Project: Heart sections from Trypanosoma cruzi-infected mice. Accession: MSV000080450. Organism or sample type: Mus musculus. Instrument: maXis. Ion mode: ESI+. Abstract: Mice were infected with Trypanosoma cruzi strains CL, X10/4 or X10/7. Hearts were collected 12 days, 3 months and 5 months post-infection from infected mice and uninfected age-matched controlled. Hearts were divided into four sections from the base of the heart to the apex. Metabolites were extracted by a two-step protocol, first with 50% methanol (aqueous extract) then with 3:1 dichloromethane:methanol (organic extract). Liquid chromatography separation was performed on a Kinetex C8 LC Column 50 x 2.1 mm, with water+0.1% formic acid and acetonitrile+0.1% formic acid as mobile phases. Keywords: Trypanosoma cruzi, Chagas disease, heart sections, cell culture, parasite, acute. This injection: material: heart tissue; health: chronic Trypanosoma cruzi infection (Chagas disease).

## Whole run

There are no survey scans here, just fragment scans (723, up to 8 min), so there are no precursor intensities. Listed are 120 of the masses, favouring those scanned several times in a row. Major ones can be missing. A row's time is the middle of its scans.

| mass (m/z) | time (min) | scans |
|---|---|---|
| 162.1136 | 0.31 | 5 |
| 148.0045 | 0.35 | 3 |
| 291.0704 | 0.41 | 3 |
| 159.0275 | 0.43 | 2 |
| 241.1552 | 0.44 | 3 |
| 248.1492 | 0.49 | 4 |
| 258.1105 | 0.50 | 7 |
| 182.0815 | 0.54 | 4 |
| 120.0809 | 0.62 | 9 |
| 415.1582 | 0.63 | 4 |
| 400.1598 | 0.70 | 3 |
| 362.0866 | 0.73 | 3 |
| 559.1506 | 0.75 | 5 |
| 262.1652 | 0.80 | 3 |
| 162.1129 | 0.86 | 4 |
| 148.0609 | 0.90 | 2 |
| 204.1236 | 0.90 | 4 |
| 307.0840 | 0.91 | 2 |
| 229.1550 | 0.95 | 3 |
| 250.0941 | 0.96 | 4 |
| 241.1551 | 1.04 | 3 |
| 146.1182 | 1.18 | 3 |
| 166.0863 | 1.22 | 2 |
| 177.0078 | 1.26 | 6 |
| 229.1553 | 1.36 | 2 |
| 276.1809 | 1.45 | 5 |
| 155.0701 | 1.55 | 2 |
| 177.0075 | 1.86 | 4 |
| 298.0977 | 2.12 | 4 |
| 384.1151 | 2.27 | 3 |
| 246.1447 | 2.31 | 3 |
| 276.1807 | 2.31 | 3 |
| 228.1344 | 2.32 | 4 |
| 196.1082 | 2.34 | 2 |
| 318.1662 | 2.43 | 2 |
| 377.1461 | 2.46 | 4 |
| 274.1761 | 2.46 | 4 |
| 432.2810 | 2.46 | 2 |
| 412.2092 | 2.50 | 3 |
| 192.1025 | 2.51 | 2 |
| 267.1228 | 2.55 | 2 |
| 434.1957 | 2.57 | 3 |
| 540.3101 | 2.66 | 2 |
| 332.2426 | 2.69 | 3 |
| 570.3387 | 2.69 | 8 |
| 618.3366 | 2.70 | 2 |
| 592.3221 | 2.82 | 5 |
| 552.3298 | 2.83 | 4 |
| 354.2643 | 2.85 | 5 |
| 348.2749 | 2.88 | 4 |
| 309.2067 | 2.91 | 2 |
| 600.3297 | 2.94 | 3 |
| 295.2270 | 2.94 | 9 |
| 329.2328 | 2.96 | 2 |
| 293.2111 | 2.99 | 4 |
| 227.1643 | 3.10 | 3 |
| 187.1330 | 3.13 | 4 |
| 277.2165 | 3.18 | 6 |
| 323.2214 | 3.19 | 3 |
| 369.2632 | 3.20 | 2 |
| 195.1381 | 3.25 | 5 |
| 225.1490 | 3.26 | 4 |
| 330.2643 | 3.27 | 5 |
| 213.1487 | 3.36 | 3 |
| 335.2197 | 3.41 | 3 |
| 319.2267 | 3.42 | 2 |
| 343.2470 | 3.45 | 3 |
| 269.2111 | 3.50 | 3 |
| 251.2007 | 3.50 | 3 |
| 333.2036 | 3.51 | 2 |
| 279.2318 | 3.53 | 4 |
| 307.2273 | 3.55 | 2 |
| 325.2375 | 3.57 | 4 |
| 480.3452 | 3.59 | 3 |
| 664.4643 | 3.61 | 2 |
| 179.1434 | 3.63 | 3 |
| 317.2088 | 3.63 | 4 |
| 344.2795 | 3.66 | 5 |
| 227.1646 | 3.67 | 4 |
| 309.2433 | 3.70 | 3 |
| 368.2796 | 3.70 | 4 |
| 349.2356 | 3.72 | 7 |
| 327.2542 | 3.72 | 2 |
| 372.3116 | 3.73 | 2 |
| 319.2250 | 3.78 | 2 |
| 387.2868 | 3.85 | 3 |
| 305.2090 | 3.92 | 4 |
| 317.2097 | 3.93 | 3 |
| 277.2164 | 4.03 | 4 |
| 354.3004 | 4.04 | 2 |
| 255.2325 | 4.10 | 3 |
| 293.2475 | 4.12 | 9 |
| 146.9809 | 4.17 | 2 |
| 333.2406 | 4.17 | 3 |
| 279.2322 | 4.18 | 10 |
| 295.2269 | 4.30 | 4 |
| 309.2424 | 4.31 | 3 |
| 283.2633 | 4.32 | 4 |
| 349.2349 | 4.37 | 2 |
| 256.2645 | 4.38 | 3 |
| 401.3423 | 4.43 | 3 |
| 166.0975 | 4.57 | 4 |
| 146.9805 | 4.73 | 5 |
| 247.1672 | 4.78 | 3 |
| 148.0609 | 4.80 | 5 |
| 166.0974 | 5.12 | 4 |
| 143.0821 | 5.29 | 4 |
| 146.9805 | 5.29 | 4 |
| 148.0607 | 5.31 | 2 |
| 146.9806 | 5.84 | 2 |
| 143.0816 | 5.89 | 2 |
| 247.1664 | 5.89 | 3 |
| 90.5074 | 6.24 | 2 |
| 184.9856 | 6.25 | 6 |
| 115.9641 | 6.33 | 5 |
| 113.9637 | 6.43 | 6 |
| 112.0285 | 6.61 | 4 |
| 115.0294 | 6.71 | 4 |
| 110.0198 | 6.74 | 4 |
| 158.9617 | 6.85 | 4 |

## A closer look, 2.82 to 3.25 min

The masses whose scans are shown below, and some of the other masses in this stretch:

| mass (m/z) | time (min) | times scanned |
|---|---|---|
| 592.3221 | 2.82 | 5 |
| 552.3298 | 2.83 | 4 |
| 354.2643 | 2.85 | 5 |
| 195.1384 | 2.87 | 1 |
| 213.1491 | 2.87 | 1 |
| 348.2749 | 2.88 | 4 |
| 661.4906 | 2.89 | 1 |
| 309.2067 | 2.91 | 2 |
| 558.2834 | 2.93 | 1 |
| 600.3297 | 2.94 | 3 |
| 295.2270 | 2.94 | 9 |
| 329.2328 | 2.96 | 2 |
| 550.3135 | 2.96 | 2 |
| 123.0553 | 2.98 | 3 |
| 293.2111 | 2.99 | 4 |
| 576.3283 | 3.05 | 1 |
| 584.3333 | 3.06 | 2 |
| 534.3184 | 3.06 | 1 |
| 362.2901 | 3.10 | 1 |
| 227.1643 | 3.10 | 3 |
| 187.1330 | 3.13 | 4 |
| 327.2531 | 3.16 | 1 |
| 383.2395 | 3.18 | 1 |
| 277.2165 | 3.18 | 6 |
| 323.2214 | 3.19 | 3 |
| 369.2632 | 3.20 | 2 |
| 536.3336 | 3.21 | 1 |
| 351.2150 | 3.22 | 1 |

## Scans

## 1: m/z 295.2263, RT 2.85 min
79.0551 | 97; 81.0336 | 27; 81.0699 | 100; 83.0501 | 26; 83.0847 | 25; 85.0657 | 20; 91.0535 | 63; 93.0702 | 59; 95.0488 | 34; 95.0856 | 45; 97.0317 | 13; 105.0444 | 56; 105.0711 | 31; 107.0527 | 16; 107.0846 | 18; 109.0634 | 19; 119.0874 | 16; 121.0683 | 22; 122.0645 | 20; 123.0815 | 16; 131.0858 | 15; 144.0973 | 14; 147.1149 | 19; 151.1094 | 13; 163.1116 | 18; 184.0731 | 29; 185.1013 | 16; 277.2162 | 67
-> Ion formula C18H31O3+; adduct and structure open. This scan alone may not settle the call.
Fragment ions:
- 79.0551: C6H7+
- 81.0336: C5H5O+
- 81.0699: C6H9+
- 83.0501: C5H7O+
- 83.0847: C6H11+
- 85.0657: C5H9O+
- 91.0535: C7H7+
- 93.0702: C7H9+
- 95.0488: C6H7O+
- 95.0856: C7H11+
- 105.0711: C8H9+
- 107.0846: C8H11+
- 109.0634: C7H9O+
- 123.0815: C8H11O+
- 131.0858: C10H11+
- 163.1116: C11H15O+
- 277.2162: C18H29O2+

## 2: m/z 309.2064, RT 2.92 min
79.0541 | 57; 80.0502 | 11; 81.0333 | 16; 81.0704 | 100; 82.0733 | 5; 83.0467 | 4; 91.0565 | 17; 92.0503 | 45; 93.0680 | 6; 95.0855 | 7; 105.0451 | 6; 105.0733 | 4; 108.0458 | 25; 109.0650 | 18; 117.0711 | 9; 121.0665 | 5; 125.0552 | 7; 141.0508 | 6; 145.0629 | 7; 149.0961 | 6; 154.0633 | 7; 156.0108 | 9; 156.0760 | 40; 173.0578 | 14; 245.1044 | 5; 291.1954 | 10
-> Tentative composition C18H29O4+. This scan alone may not settle the call.
Fragment ions:
- 79.0541: C6H7+
- 81.0333: C5H5O+
- 81.0704: C6H9+
- 95.0855: C7H11+
- 109.0650: C7H9O+
- 117.0711: C9H9+
- 121.0665: C8H9O+
- 149.0961: C10H13O+
- 291.1954: C18H27O3+

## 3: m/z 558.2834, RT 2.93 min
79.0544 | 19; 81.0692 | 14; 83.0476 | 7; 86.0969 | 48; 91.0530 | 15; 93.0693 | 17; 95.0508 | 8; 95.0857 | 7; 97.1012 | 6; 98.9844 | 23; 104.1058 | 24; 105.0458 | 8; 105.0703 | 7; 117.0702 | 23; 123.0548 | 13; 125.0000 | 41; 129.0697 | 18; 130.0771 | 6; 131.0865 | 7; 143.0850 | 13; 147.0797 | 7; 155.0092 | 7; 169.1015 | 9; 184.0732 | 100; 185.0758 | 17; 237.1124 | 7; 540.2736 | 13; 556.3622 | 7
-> Losses from the precursor: H2O to 540.2736. By mass alone: 131.0865 C10H11+, 117.0702 C9H9+, 105.0703 C8H9+, 104.1058 C5H14NO+, 97.1012 C7H13+, 95.0508 C6H7O+, 86.0969 C5H12N+, 79.0544 C6H7+. Often a marker: 104.1058 (choline); isomers are possible.

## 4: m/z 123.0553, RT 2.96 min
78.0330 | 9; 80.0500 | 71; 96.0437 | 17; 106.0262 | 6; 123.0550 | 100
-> Likely Nicotinamide, NC(=O)c1cccnc1 (C6H6N2O, [M+H]+).
Fragment ions:
- 78.0330: C5H4N+
- 80.0500: C5H6N+
- 96.0437: C5H6NO+
- 123.0550: C6H7N2O+ (precursor)
Candidates for C6H6N2O [M+H]+, with the chance of each:
- Nicotinamide, NC(=O)c1cccnc1: 0.89
- something else: 0.11

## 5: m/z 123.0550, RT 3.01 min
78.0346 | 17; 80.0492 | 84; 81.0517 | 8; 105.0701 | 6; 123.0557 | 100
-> Likely Nicotinamide, NC(=O)c1cccnc1 (C6H6N2O, [M+H]+). Likely class: Pyridines and derivatives.
Fragment ions:
- 78.0346: C5H4N+
- 80.0492: C5H6N+
- 123.0557: C6H7N2O+ (precursor)
Candidates for C6H6N2O [M+H]+, with the chance of each:
- Nicotinamide, NC(=O)c1cccnc1: 0.75
- something else: 0.25

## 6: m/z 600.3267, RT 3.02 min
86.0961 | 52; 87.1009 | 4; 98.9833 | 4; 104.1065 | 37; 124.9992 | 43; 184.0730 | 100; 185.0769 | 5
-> C30H51NO9P+; most likely C30H50NO9P as [M+H]+. No structure assigned. Likely class: Glycerophospholipids.
Fragment ions:
- 86.0961: C5H12N+
- 98.9833: H4O4P+
- 104.1065: C5H14NO+
- 124.9992: C2H6O4P+
- 184.0730: C5H15NO4P+

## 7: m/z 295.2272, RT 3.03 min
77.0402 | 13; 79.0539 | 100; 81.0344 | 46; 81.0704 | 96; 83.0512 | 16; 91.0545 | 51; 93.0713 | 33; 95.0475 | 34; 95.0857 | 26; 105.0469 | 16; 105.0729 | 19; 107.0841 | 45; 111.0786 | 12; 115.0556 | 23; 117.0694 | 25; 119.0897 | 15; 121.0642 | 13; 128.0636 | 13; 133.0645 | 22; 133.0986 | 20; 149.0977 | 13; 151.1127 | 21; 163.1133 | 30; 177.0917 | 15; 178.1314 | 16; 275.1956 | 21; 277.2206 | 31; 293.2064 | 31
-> Tentative composition C18H31O3+.
Fragment ions:
- 77.0402: C6H5+
- 79.0539: C6H7+
- 81.0344: C5H5O+
- 81.0704: C6H9+
- 91.0545: C7H7+
- 93.0713: C7H9+
- 95.0857: C7H11+
- 107.0841: C8H11+
- 115.0556: C9H7+
- 117.0694: C9H9+
- 121.0642: C8H9O+
- 133.0645: C9H9O+
- 149.0977: C10H13O+
- 151.1127: C10H15O+
- 163.1133: C11H15O+

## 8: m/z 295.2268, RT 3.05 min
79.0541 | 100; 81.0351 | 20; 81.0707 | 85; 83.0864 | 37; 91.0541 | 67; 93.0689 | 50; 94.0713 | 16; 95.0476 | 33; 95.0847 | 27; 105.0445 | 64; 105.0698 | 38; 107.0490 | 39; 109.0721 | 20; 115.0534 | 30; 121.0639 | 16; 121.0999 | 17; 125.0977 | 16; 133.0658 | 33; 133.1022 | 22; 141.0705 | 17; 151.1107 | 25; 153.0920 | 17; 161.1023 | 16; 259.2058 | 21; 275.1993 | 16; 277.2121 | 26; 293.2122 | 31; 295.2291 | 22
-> C18H31O3+; most likely C18H30O3 as [M+H]+. No structure assigned.
Fragment ions:
- 79.0541: C6H7+
- 81.0351: C5H5O+
- 81.0707: C6H9+
- 83.0864: C6H11+
- 91.0541: C7H7+
- 93.0689: C7H9+
- 95.0847: C7H11+
- 105.0698: C8H9+
- 107.0490: C7H7O+
- 115.0534: C9H7+
- 121.0639: C8H9O+
- 121.0999: C9H13+
- 125.0977: C8H13O+
- 133.0658: C9H9O+
- 133.1022: C10H13+
- 141.0705: C11H9+
- 151.1107: C10H15O+
- 153.0920: C9H13O2+
- 259.2058: C18H27O+
- 295.2291: C18H31O3+ (precursor)
Candidates for C18H30O3 [M+H]+, with the chance of each:
- 8-(5-hexylfuran-2-yl)octanoic acid, CCCCCCc1ccc(CCCCCCCC(=O)O)o1: 0.07
- colneleic acid, CCCCCC=CC=COC=CCCCCCCC(=O)O: 0.03
- something else: 0.90

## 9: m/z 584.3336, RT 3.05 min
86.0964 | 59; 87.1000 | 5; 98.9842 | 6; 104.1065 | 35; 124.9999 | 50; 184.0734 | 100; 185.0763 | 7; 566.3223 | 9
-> Tentatively the lipid LPC 22:6;O (C30H50NO8P, [M+H]+).
Fragment ions:
- 86.0964: C5H12N+
- 98.9842: H4O4P+
- 104.1065: C5H14NO+
- 124.9999: C2H6O4P+
- 184.0734: C5H15NO4P+
- 566.3223: C30H49NO7P+

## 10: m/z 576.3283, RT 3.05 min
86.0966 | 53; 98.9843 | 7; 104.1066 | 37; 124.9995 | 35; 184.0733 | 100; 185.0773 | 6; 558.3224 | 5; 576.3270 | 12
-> C28H51NO9P+; most likely C28H50NO9P as [M+H]+. No structure assigned. Likely class: Glycerophospholipids.
Fragment ions:
- 86.0966: C5H12N+
- 98.9843: H4O4P+
- 104.1066: C5H14NO+
- 124.9995: C2H6O4P+
- 184.0733: C5H15NO4P+
- 558.3224: C28H49NO8P+
- 576.3270: C28H51NO9P+ (precursor)

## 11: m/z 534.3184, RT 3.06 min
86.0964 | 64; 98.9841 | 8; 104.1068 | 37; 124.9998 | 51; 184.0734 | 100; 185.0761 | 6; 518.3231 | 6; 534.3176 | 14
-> Likely the lipid PC 18:2 (C26H48NO8P, [M+H]+).
Fragment ions:
- 86.0964: C5H12N+
- 98.9841: H4O4P+
- 104.1068: C5H14NO+
- 124.9998: C2H6O4P+
- 184.0734: C5H15NO4P+
- 534.3176: C26H49NO8P+ (precursor)

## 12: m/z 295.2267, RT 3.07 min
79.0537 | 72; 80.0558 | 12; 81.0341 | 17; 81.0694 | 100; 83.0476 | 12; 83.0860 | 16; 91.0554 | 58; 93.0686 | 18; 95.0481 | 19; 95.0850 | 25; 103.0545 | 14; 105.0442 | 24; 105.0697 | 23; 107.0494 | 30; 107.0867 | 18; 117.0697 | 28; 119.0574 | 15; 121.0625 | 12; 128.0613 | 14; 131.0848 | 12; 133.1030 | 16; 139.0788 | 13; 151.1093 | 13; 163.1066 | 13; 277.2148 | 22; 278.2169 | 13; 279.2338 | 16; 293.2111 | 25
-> Ion formula C18H31O3+; adduct and structure open. This scan alone may not settle the call.
Fragment ions:
- 79.0537: C6H7+
- 81.0341: C5H5O+
- 81.0694: C6H9+
- 83.0476: C5H7O+
- 83.0860: C6H11+
- 91.0554: C7H7+
- 93.0686: C7H9+
- 95.0481: C6H7O+
- 95.0850: C7H11+
- 103.0545: C8H7+
- 105.0697: C8H9+
- 107.0494: C7H7O+
- 107.0867: C8H11+
- 117.0697: C9H9+
- 131.0848: C10H11+
- 133.1030: C10H13+
- 277.2148: C18H29O2+

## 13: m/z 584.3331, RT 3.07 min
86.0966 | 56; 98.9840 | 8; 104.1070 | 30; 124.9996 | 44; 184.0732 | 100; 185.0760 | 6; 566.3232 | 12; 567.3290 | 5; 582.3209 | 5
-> Tentatively the lipid LPC 22:6;O (C30H50NO8P, [M+H]+).
Fragment ions:
- 86.0966: C5H12N+
- 98.9840: H4O4P+
- 104.1070: C5H14NO+
- 124.9996: C2H6O4P+
- 184.0732: C5H15NO4P+
- 566.3232: C30H49NO7P+

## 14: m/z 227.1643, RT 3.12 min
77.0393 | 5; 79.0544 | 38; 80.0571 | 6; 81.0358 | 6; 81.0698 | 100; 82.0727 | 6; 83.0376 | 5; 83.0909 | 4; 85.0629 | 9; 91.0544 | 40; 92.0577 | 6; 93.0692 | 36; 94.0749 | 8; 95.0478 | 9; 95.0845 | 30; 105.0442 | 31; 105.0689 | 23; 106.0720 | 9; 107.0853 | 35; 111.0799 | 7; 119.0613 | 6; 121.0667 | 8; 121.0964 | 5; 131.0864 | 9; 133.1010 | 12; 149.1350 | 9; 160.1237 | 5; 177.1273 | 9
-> Ion formula C13H23O3+; adduct and structure open.
Fragment ions:
- 77.0393: C6H5+
- 79.0544: C6H7+
- 81.0698: C6H9+
- 91.0544: C7H7+
- 93.0692: C7H9+
- 95.0478: C6H7O+
- 95.0845: C7H11+
- 105.0689: C8H9+
- 107.0853: C8H11+
- 111.0799: C7H11O+
- 131.0864: C10H11+
- 133.1010: C10H13+
- 177.1273: C12H17O+

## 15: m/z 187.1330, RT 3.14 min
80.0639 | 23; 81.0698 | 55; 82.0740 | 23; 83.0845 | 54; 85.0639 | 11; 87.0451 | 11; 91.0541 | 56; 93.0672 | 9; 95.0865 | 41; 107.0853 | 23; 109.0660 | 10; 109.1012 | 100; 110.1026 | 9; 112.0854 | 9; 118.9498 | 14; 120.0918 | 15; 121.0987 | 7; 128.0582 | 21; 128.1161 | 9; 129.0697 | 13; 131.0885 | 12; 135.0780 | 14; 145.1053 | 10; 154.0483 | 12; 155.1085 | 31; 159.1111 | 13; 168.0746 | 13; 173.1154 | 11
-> Ion formula C10H19O3+; adduct and structure open.
Fragment ions:
- 81.0698: C6H9+
- 83.0845: C6H11+
- 85.0639: C5H9O+
- 87.0451: C4H7O2+
- 91.0541: C7H7+
- 95.0865: C7H11+
- 107.0853: C8H11+
- 109.0660: C7H9O+
- 109.1012: C8H13+

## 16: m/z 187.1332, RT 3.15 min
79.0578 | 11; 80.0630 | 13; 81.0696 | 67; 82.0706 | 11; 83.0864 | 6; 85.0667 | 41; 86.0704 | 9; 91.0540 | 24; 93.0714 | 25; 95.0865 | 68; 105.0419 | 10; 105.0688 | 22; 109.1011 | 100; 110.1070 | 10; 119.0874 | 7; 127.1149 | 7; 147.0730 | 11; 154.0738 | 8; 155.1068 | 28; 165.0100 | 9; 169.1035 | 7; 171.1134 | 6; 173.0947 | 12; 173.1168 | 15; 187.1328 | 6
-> Ion formula C10H19O3+; adduct and structure open.
Fragment ions:
- 81.0696: C6H9+
- 83.0864: C6H11+
- 91.0540: C7H7+
- 93.0714: C7H9+
- 95.0865: C7H11+
- 105.0688: C8H9+
- 109.1011: C8H13+
- 155.1068: C9H15O2+
- 173.1168: C9H17O3+
- 187.1328: C10H19O3+ (precursor)

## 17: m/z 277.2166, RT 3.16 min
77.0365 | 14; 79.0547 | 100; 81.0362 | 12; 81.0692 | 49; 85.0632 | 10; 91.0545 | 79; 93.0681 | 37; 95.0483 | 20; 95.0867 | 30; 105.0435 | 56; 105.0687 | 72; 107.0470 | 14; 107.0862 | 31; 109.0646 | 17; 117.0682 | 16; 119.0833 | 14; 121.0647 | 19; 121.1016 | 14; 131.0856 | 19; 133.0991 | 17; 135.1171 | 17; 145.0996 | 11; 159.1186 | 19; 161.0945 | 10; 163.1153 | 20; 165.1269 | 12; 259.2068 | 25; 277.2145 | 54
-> Ion formula C18H29O2+; adduct and structure open.
Fragment ions:
- 79.0547: C6H7+
- 81.0692: C6H9+
- 91.0545: C7H7+
- 95.0483: C6H7O+
- 95.0867: C7H11+
- 105.0687: C8H9+
- 107.0862: C8H11+
- 109.0646: C7H9O+
- 121.0647: C8H9O+
- 121.1016: C9H13+
- 131.0856: C10H11+
- 135.1171: C10H15+
- 159.1186: C12H15+
- 165.1269: C11H17O+
- 259.2068: C18H27O+
- 277.2145: C18H29O2+ (precursor)

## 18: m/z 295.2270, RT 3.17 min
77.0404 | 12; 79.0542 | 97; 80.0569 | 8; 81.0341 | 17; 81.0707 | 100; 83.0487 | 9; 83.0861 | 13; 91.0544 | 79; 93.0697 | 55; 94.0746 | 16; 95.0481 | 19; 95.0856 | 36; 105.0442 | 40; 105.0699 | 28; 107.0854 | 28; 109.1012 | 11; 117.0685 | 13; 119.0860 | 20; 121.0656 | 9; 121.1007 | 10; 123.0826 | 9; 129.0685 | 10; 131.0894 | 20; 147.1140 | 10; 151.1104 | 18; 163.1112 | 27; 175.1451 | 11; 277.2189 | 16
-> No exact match. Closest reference: a known compound, C=CCCCCCCCCCC=CC(O)CC(O)CO ([M+H-H2O]+ 267.2319), shifted by +27.9949 (+CO). That gives C18H31O3+. The link is tentative.
Fragment ions:
- 79.0542: C6H7+
- 81.0707: C6H9+
- 83.0861: C6H11+
- 91.0544: C7H7+
- 93.0697: C7H9+
- 95.0481: C6H7O+
- 95.0856: C7H11+
- 105.0699: C8H9+
- 107.0854: C8H11+
- 109.1012: C8H13+
- 119.0860: C9H11+
- 121.0656: C8H9O+
- 121.1007: C9H13+
- 151.1104: C10H15O+
- 163.1112: C11H15O+

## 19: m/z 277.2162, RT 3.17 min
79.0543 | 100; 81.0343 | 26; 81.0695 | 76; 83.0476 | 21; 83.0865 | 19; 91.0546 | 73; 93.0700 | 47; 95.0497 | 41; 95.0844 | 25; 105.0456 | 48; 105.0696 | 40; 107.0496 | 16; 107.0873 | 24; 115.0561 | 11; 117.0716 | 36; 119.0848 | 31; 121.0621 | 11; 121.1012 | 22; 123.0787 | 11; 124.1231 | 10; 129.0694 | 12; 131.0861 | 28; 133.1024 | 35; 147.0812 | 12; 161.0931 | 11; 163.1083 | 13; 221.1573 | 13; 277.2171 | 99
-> Ion formula C18H29O2+; adduct and structure open.
Fragment ions:
- 79.0543: C6H7+
- 81.0343: C5H5O+
- 81.0695: C6H9+
- 83.0476: C5H7O+
- 83.0865: C6H11+
- 91.0546: C7H7+
- 93.0700: C7H9+
- 95.0497: C6H7O+
- 95.0844: C7H11+
- 105.0696: C8H9+
- 107.0496: C7H7O+
- 107.0873: C8H11+
- 117.0716: C9H9+
- 119.0848: C9H11+
- 121.1012: C9H13+
- 129.0694: C10H9+
- 131.0861: C10H11+
- 133.1024: C10H13+
- 147.0812: C10H11O+
- 277.2171: C18H29O2+ (precursor)

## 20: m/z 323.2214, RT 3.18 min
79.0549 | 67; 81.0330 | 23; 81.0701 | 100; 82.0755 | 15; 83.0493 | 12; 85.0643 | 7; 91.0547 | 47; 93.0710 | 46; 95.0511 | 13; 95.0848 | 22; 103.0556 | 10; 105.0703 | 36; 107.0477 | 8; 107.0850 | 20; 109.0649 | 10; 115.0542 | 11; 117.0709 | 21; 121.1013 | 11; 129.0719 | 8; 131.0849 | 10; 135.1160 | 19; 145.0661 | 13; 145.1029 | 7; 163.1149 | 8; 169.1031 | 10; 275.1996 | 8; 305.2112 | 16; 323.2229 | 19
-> Ion formula C19H31O4+; adduct and structure open.
Fragment ions:
- 79.0549: C6H7+
- 81.0330: C5H5O+
- 81.0701: C6H9+
- 83.0493: C5H7O+
- 85.0643: C5H9O+
- 91.0547: C7H7+
- 93.0710: C7H9+
- 95.0848: C7H11+
- 103.0556: C8H7+
- 105.0703: C8H9+
- 107.0477: C7H7O+
- 107.0850: C8H11+
- 109.0649: C7H9O+
- 115.0542: C9H7+
- 117.0709: C9H9+
- 121.1013: C9H13+
- 131.0849: C10H11+
- 135.1160: C10H15+
- 145.0661: C10H9O+
- 145.1029: C11H13+
- 275.1996: C18H27O2+
- 305.2112: C19H29O3+
- 323.2229: C19H31O4+ (precursor)

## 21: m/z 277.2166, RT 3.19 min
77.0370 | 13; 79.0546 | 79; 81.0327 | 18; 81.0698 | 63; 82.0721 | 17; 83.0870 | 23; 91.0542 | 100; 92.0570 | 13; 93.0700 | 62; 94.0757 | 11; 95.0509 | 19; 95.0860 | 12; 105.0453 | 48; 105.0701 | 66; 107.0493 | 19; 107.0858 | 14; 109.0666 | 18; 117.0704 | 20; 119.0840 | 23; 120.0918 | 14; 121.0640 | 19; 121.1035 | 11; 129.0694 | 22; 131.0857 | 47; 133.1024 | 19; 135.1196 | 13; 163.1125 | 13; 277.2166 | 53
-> Ion formula C18H29O2+; adduct and structure open.
Fragment ions:
- 79.0546: C6H7+
- 81.0327: C5H5O+
- 81.0698: C6H9+
- 83.0870: C6H11+
- 91.0542: C7H7+
- 93.0700: C7H9+
- 95.0860: C7H11+
- 105.0701: C8H9+
- 107.0493: C7H7O+
- 107.0858: C8H11+
- 117.0704: C9H9+
- 119.0840: C9H11+
- 121.0640: C8H9O+
- 129.0694: C10H9+
- 131.0857: C10H11+
- 133.1024: C10H13+
- 163.1125: C11H15O+
- 277.2166: C18H29O2+ (precursor)

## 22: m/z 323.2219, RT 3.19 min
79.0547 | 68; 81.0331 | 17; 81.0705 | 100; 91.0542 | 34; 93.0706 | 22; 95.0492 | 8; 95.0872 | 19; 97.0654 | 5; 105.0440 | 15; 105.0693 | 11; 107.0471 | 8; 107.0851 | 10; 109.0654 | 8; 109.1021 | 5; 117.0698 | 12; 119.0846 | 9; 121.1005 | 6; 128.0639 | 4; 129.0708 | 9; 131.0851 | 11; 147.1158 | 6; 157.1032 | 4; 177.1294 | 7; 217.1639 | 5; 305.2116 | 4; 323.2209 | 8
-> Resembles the [M+H-H2O]+ spectrum of 15(S)-15-methyl Prostaglandin E1 (CCCCCC(C)(O)C=CC1C(O)CC(=O)C1CCCCCCC(=O)O, m/z 351.2530); the precursor differs by -C2H4. That gives C19H31O4+. The link is tentative.
Fragment ions:
- 79.0547: C6H7+
- 81.0331: C5H5O+
- 81.0705: C6H9+
- 91.0542: C7H7+
- 93.0706: C7H9+
- 95.0492: C6H7O+
- 95.0872: C7H11+
- 105.0693: C8H9+
- 107.0851: C8H11+
- 109.0654: C7H9O+
- 109.1021: C8H13+
- 117.0698: C9H9+
- 119.0846: C9H11+
- 121.1005: C9H13+
- 129.0708: C10H9+
- 131.0851: C10H11+
- 147.1158: C11H15+
- 323.2209: C19H31O4+ (precursor)

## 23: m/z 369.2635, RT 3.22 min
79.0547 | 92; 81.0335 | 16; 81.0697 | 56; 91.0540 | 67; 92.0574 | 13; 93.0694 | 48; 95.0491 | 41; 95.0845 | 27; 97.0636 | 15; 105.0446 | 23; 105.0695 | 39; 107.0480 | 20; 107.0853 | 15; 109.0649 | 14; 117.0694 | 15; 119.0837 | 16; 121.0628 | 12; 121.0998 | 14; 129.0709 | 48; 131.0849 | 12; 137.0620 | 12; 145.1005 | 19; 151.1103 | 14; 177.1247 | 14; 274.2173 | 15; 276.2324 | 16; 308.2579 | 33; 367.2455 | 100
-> Ion formula C21H37O5+; adduct and structure open.
Fragment ions:
- 79.0547: C6H7+
- 81.0335: C5H5O+
- 81.0697: C6H9+
- 91.0540: C7H7+
- 93.0694: C7H9+
- 95.0491: C6H7O+
- 95.0845: C7H11+
- 97.0636: C6H9O+
- 105.0695: C8H9+
- 107.0480: C7H7O+
- 107.0853: C8H11+
- 109.0649: C7H9O+
- 117.0694: C9H9+
- 121.0998: C9H13+
- 129.0709: C10H9+
- 131.0849: C10H11+
- 145.1005: C11H13+
- 151.1103: C10H15O+

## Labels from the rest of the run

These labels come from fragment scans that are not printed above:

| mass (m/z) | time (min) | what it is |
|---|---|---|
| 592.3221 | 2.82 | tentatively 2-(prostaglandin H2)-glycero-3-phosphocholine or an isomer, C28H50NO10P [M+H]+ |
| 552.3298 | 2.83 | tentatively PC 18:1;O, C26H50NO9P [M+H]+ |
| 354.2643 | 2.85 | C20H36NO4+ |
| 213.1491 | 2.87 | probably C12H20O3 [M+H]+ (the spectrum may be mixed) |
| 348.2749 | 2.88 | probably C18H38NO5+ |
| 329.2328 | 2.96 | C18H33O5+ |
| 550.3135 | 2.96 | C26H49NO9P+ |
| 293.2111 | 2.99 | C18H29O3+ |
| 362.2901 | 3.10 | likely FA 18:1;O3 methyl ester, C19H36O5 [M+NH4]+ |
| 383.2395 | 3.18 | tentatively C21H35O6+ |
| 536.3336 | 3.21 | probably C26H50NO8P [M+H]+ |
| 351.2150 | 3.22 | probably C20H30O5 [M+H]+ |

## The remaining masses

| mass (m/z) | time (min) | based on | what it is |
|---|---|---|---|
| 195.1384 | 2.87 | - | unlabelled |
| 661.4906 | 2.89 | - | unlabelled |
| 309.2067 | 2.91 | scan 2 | tentatively C18H29O4+ |
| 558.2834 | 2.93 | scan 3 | unlabelled |
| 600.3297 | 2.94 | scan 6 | probably C30H50NO9P [M+H]+ |
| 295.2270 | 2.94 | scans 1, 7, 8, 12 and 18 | probably C18H30O3 [M+H]+ |
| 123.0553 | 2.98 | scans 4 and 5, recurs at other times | likely Nicotinamide, C6H6N2O [M+H]+ (perhaps background, or a peak's tail) |
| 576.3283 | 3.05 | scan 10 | probably C28H50NO9P [M+H]+ |
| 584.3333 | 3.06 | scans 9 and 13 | tentatively LPC 22:6;O, C30H50NO8P [M+H]+ |
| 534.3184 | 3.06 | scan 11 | likely PC 18:2, C26H48NO8P [M+H]+ |
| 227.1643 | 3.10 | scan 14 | C13H23O3+ |
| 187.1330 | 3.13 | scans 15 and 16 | C10H19O3+ |
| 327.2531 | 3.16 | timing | probably [M+H-H2O]+ of the molecule that gives 362.2901 (likely FA 18:1;O3 methyl ester) |
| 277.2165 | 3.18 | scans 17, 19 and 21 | C18H29O2+ |
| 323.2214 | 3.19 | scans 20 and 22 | C19H31O4+ |
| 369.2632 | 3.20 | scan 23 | C21H37O5+ |

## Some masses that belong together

- At 3.10 min, 2 masses probably come from one molecule, likely FA 18:1;O3 methyl ester (C19H36O5): 362.2901 [M+NH4]+ and 327.2531 [M+H-H2O]+.